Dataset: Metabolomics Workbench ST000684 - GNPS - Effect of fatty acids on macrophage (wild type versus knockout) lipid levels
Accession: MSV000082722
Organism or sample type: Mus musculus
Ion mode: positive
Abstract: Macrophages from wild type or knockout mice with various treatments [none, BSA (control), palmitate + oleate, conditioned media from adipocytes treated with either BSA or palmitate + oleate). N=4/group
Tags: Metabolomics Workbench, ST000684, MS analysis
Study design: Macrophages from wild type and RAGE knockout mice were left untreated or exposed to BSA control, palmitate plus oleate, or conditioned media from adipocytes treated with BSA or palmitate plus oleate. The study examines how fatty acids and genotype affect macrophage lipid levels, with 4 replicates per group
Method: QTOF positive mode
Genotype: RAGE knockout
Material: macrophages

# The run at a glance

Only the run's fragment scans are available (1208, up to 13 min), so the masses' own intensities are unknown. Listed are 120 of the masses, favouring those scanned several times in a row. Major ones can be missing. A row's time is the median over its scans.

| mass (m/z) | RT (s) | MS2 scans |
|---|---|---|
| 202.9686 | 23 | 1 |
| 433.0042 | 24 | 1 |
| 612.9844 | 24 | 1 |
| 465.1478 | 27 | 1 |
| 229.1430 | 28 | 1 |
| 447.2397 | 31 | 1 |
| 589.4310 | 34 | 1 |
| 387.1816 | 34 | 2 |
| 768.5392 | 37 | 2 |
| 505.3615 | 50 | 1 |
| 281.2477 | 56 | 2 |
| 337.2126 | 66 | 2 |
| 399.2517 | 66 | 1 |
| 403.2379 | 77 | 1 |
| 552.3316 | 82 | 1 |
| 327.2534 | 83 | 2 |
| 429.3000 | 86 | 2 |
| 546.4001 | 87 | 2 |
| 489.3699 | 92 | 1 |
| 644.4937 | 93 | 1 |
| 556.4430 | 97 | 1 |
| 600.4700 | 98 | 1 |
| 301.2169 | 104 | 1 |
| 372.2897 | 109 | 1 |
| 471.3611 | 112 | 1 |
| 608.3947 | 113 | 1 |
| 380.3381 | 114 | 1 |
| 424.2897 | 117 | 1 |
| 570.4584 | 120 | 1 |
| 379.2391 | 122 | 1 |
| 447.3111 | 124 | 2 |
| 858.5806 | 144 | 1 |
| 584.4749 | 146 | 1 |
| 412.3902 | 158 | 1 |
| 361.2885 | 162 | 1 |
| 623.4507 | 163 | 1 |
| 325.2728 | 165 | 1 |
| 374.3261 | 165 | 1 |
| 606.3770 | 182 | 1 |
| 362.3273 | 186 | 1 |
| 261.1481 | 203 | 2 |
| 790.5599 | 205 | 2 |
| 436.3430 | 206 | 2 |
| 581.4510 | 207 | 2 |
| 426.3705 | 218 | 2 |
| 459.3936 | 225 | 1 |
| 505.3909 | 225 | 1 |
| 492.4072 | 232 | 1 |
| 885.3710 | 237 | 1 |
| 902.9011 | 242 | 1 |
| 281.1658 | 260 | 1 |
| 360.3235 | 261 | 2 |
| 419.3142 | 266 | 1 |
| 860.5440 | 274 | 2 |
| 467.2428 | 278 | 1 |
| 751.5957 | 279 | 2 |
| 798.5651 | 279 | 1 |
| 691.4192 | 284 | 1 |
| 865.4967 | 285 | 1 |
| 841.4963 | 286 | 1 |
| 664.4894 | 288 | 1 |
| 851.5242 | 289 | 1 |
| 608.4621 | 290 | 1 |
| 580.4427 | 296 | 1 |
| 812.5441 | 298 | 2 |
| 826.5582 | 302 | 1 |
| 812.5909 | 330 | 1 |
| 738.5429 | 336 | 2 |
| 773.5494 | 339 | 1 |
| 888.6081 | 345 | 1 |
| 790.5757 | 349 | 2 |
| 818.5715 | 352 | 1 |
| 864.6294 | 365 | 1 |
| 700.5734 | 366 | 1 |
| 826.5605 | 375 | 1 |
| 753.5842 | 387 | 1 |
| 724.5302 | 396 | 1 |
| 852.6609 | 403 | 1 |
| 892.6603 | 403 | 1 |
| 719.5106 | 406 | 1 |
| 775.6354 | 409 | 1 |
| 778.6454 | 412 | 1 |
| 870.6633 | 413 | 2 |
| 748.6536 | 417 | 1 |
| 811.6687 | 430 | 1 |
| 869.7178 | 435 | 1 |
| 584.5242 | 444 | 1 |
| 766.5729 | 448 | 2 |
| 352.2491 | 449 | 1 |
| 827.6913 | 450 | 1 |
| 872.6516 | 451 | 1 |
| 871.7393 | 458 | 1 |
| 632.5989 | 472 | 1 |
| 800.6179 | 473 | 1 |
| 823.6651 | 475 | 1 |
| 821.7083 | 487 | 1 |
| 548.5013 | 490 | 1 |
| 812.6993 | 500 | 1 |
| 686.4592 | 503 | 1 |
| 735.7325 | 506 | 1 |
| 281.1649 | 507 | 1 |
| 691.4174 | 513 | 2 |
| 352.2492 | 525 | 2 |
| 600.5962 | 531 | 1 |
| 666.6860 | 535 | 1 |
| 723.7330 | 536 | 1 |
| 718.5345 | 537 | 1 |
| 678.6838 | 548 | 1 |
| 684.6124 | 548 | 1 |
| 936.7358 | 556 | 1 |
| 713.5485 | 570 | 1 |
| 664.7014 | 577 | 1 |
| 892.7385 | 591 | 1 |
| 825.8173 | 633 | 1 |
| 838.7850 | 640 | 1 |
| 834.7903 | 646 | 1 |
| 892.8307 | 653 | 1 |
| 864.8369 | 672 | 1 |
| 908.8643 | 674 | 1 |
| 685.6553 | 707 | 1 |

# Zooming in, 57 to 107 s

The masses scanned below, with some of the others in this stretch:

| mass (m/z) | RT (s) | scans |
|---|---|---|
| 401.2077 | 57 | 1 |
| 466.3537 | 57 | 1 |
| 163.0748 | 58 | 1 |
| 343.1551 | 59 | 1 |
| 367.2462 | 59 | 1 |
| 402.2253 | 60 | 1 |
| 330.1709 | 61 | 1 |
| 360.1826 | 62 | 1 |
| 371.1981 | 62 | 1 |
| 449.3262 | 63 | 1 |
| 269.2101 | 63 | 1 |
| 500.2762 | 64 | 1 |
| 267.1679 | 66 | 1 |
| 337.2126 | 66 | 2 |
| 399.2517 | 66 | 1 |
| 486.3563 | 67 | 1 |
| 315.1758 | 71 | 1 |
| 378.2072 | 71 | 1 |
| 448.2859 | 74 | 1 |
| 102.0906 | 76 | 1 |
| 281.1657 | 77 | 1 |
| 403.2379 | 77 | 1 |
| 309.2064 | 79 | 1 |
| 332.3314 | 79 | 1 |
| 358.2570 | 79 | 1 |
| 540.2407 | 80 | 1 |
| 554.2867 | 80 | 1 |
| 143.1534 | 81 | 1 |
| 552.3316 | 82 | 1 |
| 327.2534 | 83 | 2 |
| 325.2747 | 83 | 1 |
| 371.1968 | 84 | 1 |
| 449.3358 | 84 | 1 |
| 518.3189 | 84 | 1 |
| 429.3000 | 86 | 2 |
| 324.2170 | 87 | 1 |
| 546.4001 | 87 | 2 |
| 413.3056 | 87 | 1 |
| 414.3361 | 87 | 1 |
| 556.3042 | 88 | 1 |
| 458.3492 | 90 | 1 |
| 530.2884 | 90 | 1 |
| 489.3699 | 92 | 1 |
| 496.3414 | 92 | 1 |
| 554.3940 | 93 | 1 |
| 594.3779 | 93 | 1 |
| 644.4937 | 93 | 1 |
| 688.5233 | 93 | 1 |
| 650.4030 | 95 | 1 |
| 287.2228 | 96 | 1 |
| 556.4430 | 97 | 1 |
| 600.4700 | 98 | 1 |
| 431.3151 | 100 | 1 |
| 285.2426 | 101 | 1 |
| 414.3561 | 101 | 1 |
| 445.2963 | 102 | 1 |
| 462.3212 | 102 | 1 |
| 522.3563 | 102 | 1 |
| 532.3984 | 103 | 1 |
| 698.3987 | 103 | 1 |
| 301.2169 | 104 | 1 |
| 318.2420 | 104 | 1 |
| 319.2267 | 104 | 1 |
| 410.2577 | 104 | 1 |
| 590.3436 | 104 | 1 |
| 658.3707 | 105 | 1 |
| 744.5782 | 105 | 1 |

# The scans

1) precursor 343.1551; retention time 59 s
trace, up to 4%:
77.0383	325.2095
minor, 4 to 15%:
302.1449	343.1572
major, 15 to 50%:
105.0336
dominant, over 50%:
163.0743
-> Tentatively Di(propylene glycol) dibenzoate, CC(COCC(C)OC(=O)c1ccccc1)OC(=O)c1ccccc1 (C20H22O5, [M+H]+). (p = 0.69). Class: Benzene and substituted derivatives.
Peak formulas, by exact mass: m/z 105.0336 C7H5O+ | m/z 163.0743 C10H11O2+ (C10H12O3 lost) | m/z 343.1572 C20H23O5+ precursor
Structure candidates for C20H22O5 [M+H]+, most likely first: Di(propylene glycol) dibenzoate, CC(COCC(C)OC(=O)c1ccccc1)OC(=O)c1ccccc1 (69%) | 2-(2-benzoyloxypropoxy)propyl benzoate, CC(COC(=O)c1ccccc1)OCC(C)OC(=O)c1ccccc1 (9%) | 3-(3-benzoyloxypropoxy)propyl benzoate, O=C(OCCCOCCCOC(=O)c1ccccc1)c1ccccc1 (8%) | 2-(1-benzoyloxypropan-2-yloxy)propyl benzoate, CC(COC(=O)c1ccccc1)OC(C)COC(=O)c1ccccc1 (8%) | not listed (6%)

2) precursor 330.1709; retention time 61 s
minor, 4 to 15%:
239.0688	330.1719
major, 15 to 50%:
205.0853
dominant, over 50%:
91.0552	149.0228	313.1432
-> [M+NH4]+ of C19H20O4: Benzyl butyl phthalate, CCCCOC(=O)c1ccccc1C(=O)OCc1ccccc1, or an isomer much like it. (p = 0.99). Class: Benzene and substituted derivatives.
Peak formulas, by exact mass: m/z 91.0552 C7H7+ | m/z 149.0228 C8H5O3+ (C11H19NO lost) | m/z 205.0853 C12H13O3+ (C7H11NO lost) | m/z 313.1432 C19H21O4+ (NH3 lost) | m/z 330.1719 C19H24NO4+ precursor

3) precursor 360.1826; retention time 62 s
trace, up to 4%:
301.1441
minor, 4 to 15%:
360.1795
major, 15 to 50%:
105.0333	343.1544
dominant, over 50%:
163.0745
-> Elutes with scan 1, and the two masses fit one molecule, C20H22O5, as [M+H]+ there and [M+NH4]+ here. Tentatively Di(propylene glycol) dibenzoate, CC(COCC(C)OC(=O)c1ccccc1)OC(=O)c1ccccc1 or a related isomer (C20H22O5, [M+NH4]+). (p = 0.58).
Peak formulas, by exact mass: m/z 105.0333 C7H5O+ | m/z 163.0745 C10H11O2+ (C10H15NO3 lost) | m/z 343.1544 C20H23O5+ (NH3 lost) | m/z 360.1795 C20H26NO5+ precursor
Structure candidates for C20H22O5 [M+NH4]+, most likely first: Di(propylene glycol) dibenzoate, CC(COCC(C)OC(=O)c1ccccc1)OC(=O)c1ccccc1 (40%) | 3-(3-benzoyloxypropoxy)propyl benzoate, O=C(OCCCOCCCOC(=O)c1ccccc1)c1ccccc1 (8%) | 2-(2-benzoyloxypropoxy)propyl benzoate, CC(COC(=O)c1ccccc1)OCC(C)OC(=O)c1ccccc1 (4%) | 2-(1-benzoyloxypropan-2-yloxy)propyl benzoate, CC(COC(=O)c1ccccc1)OC(C)COC(=O)c1ccccc1 (3%) | not listed (45%)

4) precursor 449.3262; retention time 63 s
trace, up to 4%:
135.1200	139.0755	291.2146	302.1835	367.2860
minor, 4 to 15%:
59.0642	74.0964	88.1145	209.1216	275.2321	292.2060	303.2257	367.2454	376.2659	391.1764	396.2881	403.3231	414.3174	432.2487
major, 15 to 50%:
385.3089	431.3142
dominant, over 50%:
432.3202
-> Precursor loses H2O to 431.3142, CH2O2 + H2O to 385.3089. Ranked ion formulas (unconfirmed): C27H45O5+ 0.92. If C27H45O5+: assigned product ions: 431.3142 C27H43O4+, 403.3231 C26H43O3+, 385.3089 C26H41O2+, 367.2454 C21H35O5+.

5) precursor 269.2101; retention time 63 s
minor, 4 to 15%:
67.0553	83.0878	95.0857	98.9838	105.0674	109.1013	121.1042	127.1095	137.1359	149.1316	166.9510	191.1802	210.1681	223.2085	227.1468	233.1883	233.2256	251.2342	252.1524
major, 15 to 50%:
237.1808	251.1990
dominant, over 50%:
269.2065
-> Precursor loses H2O to 251.1990, 2 H2O to 233.1883. Low-mass fragments fit 109.1013 C8H13+, 95.0857 C7H11+, 67.0553 C5H7+.

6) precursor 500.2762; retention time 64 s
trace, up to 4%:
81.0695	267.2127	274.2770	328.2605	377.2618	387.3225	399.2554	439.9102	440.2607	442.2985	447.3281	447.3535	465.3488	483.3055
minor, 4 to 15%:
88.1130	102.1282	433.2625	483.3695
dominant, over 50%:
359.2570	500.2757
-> Level 3: LPE 20:5 | C25H42NO7P | [M+H]+.
Peak formulas, by exact mass: m/z 88.1130 C5H14N+ | m/z 102.1282 C6H16N+ | m/z 359.2570 C23H35O3+ (C2H8NO4P lost) | m/z 500.2757 C25H43NO7P+ precursor

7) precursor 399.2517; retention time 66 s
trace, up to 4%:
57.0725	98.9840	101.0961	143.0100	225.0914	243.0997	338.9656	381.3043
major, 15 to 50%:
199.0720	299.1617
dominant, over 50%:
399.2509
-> Tri(butoxyethyl)phosphate, C18H39O7P, [M+H]+, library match (level 2). SMILES CCCCOCCOP(=O)(OCCOCCCC)OCCOCCCC The isomer CCCCOC(C)OP(=O)(OC(C)OCCCC)OC(C)OCCCC fits about as well. Compound class: Organic acids and derivatives / Organic phosphoric acids and derivatives.
Peak formulas, by exact mass: m/z 98.9840 H4O4P+ | m/z 101.0961 C6H13O+ | m/z 143.0100 C2H8O5P+ | m/z 199.0720 C6H16O5P+ | m/z 243.0997 C8H20O6P+ (C10H20O lost) | m/z 299.1617 C12H28O6P+ (C6H12O lost) | m/z 399.2509 C18H40O7P+ precursor

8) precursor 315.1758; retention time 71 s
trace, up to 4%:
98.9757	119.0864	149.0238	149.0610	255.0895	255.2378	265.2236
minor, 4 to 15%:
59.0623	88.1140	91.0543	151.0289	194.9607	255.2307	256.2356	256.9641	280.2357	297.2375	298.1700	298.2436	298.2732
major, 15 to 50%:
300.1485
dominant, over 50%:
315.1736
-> Low-mass fragments fit 119.0864 C9H11+, 91.0543 C7H7+. Often a marker: 91.0543 (benzyl or tropylium); isomers are possible.

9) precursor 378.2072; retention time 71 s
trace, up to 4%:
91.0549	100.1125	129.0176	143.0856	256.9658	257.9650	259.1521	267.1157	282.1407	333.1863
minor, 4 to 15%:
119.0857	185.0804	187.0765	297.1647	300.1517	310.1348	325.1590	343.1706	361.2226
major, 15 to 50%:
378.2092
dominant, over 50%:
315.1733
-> Ranked ion formulas (unconfirmed): C24H28NO3+ 0.74. If C24H28NO3+: assigned product ions: 343.1706 C24H23O2+, 325.1590 C24H21O+, 315.1733 C23H23O+, 297.1647 C23H21+, 187.0765 C12H11O2+, 119.0857 C9H11+.

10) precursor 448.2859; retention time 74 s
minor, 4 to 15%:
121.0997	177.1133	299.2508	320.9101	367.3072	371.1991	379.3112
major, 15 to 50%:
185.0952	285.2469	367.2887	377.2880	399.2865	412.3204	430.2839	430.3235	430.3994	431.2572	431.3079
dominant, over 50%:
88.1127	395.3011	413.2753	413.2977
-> Precursor loses NH3 to 431.2572. Low-mass fragments fit 88.1127 C5H14N+.

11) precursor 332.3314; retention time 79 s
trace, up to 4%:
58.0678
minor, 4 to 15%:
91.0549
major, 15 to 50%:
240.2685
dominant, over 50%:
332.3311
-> [M]+ of C23H42N: Benzyl-dimethyl-tetradecylammonium, CCCCCCCCCCCCCC[N+](C)(C)Cc1ccccc1, or an isomer much like it. (p = 0.97). Class: Benzene and substituted derivatives.
Peak formulas, by exact mass: m/z 91.0549 C7H7+ | m/z 240.2685 C16H34N+ (C7H8 lost) | m/z 332.3311 C23H42N+ precursor

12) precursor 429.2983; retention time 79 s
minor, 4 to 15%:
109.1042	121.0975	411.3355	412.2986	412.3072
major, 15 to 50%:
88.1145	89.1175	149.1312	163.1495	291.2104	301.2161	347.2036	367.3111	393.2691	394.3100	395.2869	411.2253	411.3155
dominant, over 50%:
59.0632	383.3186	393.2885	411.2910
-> Best ion formula, uncertain: C27H41O4+. This scan alone may not settle the call.

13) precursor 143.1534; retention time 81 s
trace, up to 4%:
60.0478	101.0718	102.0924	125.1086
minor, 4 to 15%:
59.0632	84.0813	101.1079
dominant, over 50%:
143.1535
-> C8H19N2+; most likely C8H18N2 as [M+H]+. No structure assigned. (p = 0.87). Class: Organonitrogen compounds.
Peak formulas, by exact mass: m/z 84.0813 C5H10N+ (C3H9N lost) | m/z 101.1079 C5H13N2+ (C3H6 lost) | m/z 143.1535 C8H19N2+ precursor
Structure candidates for C8H18N2 [M+H]+, most likely first: N,N'-di(propan-2-yl)ethene-1,2-diamine, CC(C)NC=CNC(C)C (6%) | N,N'-di(propan-2-yl)ethanimidamide, CC(=NC(C)C)NC(C)C (6%) | not listed (88%)

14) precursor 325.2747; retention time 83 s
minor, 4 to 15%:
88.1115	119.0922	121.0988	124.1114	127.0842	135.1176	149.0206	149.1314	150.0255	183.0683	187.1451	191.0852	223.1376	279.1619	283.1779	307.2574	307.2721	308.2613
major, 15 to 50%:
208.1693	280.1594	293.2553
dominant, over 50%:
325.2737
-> Best ion formula, uncertain: C20H37O3+. This scan alone may not settle the call.

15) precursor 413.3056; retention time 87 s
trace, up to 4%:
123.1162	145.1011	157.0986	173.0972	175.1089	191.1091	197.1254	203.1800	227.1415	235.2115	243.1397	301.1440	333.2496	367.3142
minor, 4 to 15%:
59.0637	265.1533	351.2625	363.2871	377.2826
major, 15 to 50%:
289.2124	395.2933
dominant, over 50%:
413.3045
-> The ion is C27H41O3+.

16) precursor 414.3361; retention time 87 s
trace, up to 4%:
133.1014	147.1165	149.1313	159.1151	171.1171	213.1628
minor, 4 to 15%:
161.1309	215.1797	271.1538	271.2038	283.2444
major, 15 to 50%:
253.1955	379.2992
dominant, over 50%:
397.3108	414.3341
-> The ion is C27H44NO2+. (p = 0.97).
Peak formulas, by exact mass: m/z 215.1797 C16H23+ (C11H21NO2 lost) | m/z 253.1955 C19H25+ (C8H19NO2 lost) | m/z 271.2038 C19H27O+ (C8H17NO lost) | m/z 379.2992 C27H39O+ (H2O + NH3 lost) | m/z 397.3108 C27H41O2+ (NH3 lost) | m/z 414.3341 C27H44NO2+ precursor

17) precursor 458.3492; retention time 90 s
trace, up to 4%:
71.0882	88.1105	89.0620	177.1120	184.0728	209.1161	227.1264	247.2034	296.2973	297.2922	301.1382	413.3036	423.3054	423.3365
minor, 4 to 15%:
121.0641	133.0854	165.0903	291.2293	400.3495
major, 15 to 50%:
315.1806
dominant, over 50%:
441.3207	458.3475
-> C25H48NO6+; most likely C25H44O6 as [M+NH4]+. No structure assigned. (p = 0.97). Class: Benzene and substituted derivatives.
Peak formulas, by exact mass: m/z 121.0641 C8H9O+ | m/z 165.0903 C10H13O2+ | m/z 209.1161 C12H17O3+ | m/z 315.1806 C16H27O6+ (C9H21N lost) | m/z 441.3207 C25H45O6+ (NH3 lost) | m/z 458.3475 C25H48NO6+ precursor
Structure candidates for C25H44O6 [M+NH4]+, most likely first: CCCCCCC(C)(C)c1ccc(OCCOCCOCCOCCOCCO)cc1 (50%) | CCCCCCCCCc1ccc(OCCOCCOCCOCCOCCO)cc1 (6%) | CCC(C)CCC(CC)c1ccc(OCCOCCOCCOCCOCCO)cc1 (4%) | CCCCCC(C)(CC)c1ccc(OCCOCCOCCOCCOCCO)cc1 (4%) | not listed (36%)

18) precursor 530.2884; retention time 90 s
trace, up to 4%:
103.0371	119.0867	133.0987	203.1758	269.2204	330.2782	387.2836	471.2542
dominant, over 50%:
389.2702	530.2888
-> The ion is C26H45NO8P+. (p = 0.97). Class: Glycerophospholipids.
Peak formulas, by exact mass: m/z 389.2702 C24H37O4+ (C2H8NO4P lost) | m/z 530.2888 C26H45NO8P+ precursor

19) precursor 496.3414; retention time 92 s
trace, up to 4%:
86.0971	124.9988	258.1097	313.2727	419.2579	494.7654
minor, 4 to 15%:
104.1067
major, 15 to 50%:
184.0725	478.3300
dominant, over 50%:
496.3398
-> LPC 16:0, C24H50NO7P, [M+H]+; lysophosphatidylcholine by its class-specific fragments. Branching and the place of the chain on the backbone are not determined.
Peak formulas, by exact mass: m/z 104.1067 C5H14NO+ | m/z 124.9988 C2H6O4P+ | m/z 184.0725 C5H15NO4P+ | m/z 313.2727 C19H37O3+ (C5H14NO4P lost) | m/z 478.3300 C24H49NO6P+ (H2O lost) | m/z 496.3398 C24H51NO7P+ precursor

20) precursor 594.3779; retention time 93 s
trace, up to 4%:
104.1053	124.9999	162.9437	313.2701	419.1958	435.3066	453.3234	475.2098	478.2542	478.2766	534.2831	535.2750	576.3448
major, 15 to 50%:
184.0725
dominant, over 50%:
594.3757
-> The ion is C29H57NO9P+. (p = 0.99). Class: Glycerophospholipids.
Peak formulas, by exact mass: m/z 184.0725 C5H15NO4P+ | m/z 453.3234 C26H45O6+ | m/z 594.3757 C29H57NO9P+ precursor

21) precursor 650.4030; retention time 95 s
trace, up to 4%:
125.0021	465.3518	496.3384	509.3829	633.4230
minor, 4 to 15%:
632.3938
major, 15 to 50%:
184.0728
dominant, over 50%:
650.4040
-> C32H61NO10P+; most likely C32H60NO10P as [M+H]+. No structure assigned. (p = 0.84). Class: Glycerophospholipids.
Peak formulas, by exact mass: m/z 184.0728 C5H15NO4P+ | m/z 632.3938 C32H59NO9P+ (H2O lost) | m/z 650.4040 C32H61NO10P+ precursor

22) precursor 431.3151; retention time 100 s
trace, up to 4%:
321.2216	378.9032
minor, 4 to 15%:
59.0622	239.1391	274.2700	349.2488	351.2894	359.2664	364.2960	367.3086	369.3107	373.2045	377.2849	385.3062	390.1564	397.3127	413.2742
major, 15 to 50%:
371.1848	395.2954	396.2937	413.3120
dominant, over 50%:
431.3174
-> Best ion formula, uncertain: C27H43O4+.

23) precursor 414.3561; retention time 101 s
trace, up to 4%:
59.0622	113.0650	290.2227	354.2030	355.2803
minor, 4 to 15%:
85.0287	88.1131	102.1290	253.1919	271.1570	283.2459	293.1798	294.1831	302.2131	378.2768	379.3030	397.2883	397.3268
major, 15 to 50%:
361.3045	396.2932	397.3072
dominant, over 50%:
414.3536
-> Precursor loses C3H9N to 355.2803. Low-mass fragments fit 102.1290 C6H16N+, 88.1131 C5H14N+, 85.0287 C4H5O2+.

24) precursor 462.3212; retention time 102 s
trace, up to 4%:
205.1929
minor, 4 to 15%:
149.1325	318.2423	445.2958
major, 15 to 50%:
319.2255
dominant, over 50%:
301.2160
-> The ion is C27H44NO5+. (p = 0.99).
Peak formulas, by exact mass: m/z 149.1325 C11H17+ | m/z 301.2160 C20H29O2+ (C7H15NO3 lost) | m/z 318.2423 C20H32NO2+ (C7H12O3 lost) | m/z 319.2255 C20H31O3+ (C7H13NO2 lost) | m/z 445.2958 C27H41O5+ (NH3 lost)

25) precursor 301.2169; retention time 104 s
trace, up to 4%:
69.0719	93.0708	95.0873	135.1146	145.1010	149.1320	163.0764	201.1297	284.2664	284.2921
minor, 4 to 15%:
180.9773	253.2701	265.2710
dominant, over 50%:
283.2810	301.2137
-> Best ion formula, uncertain: C20H29O2+. Another ion of the same compound would help confirm this.

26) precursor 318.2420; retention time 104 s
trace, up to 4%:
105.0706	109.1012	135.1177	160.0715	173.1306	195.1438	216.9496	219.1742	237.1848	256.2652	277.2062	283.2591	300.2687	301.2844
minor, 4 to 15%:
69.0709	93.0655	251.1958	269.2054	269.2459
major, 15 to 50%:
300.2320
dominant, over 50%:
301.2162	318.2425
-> The ion is C20H32NO2+. (p = 0.99).
Peak formulas, by exact mass: m/z 69.0709 C5H9+ | m/z 300.2320 C20H30NO+ (H2O lost) | m/z 301.2162 C20H29O2+ (NH3 lost) | m/z 318.2425 C20H32NO2+ precursor

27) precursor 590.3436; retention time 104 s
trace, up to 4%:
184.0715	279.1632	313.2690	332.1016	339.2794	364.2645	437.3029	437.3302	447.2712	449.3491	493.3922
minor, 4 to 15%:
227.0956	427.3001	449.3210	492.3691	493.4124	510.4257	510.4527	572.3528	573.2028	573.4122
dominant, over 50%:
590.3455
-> The ion is C27H54NNaO9P+. Another ion of the same compound would help confirm this.

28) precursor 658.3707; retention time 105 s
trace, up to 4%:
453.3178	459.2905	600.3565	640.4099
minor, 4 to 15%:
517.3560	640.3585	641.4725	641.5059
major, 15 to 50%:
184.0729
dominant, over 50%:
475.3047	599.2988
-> Best ion formula, uncertain: C31H58NNaO10P+.
Peak formulas, by exact mass: m/z 599.2988 C28H49NaO10P+ (C3H9N lost) | m/z 640.3585 C31H56NNaO9P+ (H2O lost)

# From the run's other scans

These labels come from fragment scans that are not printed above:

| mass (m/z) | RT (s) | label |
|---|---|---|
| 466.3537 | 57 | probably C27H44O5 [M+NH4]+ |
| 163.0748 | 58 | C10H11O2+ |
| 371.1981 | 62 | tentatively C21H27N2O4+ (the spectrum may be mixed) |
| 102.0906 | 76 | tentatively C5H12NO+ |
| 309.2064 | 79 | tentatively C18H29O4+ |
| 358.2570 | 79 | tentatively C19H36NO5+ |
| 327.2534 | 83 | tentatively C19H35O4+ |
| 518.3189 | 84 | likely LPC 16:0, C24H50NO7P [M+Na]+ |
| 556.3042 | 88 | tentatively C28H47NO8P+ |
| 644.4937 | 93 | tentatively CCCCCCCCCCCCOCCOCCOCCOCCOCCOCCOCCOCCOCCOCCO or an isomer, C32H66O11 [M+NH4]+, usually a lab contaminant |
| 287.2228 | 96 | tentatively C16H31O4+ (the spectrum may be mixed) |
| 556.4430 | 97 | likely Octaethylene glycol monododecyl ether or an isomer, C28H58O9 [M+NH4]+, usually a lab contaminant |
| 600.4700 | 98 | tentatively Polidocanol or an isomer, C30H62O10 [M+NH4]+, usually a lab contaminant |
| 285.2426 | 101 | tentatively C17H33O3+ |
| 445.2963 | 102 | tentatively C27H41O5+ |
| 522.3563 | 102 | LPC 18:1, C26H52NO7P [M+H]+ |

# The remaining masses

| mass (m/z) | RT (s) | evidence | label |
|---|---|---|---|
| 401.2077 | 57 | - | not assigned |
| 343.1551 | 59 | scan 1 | tentatively Di(propylene glycol) dibenzoate, C20H22O5 [M+H]+, usually a lab contaminant |
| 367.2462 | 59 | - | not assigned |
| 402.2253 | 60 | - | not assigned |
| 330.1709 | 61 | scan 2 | Benzyl butyl phthalate or an isomer, C19H20O4 [M+NH4]+, usually a lab contaminant |
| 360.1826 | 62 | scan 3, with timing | probably [M+NH4]+ of the molecule that gives 343.1551 (tentatively Di(propylene glycol) dibenzoate), usually a lab contaminant |
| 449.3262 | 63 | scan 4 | not assigned |
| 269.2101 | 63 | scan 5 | not assigned |
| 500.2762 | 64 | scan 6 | LPE 20:5, C25H42NO7P [M+H]+ |
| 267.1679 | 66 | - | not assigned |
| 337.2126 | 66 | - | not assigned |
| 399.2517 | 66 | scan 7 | putatively Tri(butoxyethyl)phosphate or an isomer, C18H39O7P [M+H]+, usually a lab contaminant |
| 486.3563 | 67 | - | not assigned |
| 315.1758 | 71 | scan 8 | not assigned |
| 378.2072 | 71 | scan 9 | not assigned |
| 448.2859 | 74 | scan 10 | not assigned |
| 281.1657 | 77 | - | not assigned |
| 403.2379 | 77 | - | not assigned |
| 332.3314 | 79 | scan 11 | Benzyl-dimethyl-tetradecylammonium or an isomer, C23H42N [M]+, usually a lab contaminant |
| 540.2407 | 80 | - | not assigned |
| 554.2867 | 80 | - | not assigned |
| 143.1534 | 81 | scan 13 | probably C8H18N2 [M+H]+ |
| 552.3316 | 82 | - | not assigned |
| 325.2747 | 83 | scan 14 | tentatively C20H37O3+ |
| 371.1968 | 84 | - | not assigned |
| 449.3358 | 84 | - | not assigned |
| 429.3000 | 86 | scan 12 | tentatively C27H41O4+ |
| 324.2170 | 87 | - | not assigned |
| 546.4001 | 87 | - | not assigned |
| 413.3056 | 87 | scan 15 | probably C27H41O3+ |
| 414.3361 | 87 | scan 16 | C27H44NO2+ |
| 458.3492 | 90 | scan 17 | probably C25H44O6 [M+NH4]+ |
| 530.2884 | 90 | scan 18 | C26H45NO8P+ |
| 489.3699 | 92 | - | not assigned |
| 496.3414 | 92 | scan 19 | LPC 16:0, C24H50NO7P [M+H]+ |
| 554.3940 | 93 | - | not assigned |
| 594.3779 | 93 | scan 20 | C29H57NO9P+ |
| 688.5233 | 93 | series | likely an ethoxylated polymer, one of a series 44.026 Da apart in neutral mass |
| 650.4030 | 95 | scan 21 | probably C32H60NO10P [M+H]+ |
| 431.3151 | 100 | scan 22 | tentatively C27H43O4+ |
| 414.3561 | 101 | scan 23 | not assigned |
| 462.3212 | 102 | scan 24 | C27H44NO5+ |
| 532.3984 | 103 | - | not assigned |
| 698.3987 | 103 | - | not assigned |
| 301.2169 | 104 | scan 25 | tentatively C20H29O2+ |
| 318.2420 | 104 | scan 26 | C20H32NO2+ |
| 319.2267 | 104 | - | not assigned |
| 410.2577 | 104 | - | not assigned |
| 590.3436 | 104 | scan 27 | probably C27H54NNaO9P+ |
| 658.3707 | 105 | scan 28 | tentatively C31H58NNaO10P+ |
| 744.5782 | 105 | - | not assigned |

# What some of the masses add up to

- At 59 s, 2 masses probably come from one molecule, tentatively Di(propylene glycol) dibenzoate (C20H22O5), usually a lab contaminant: 343.1551 [M+H]+ and 360.1826 [M+NH4]+.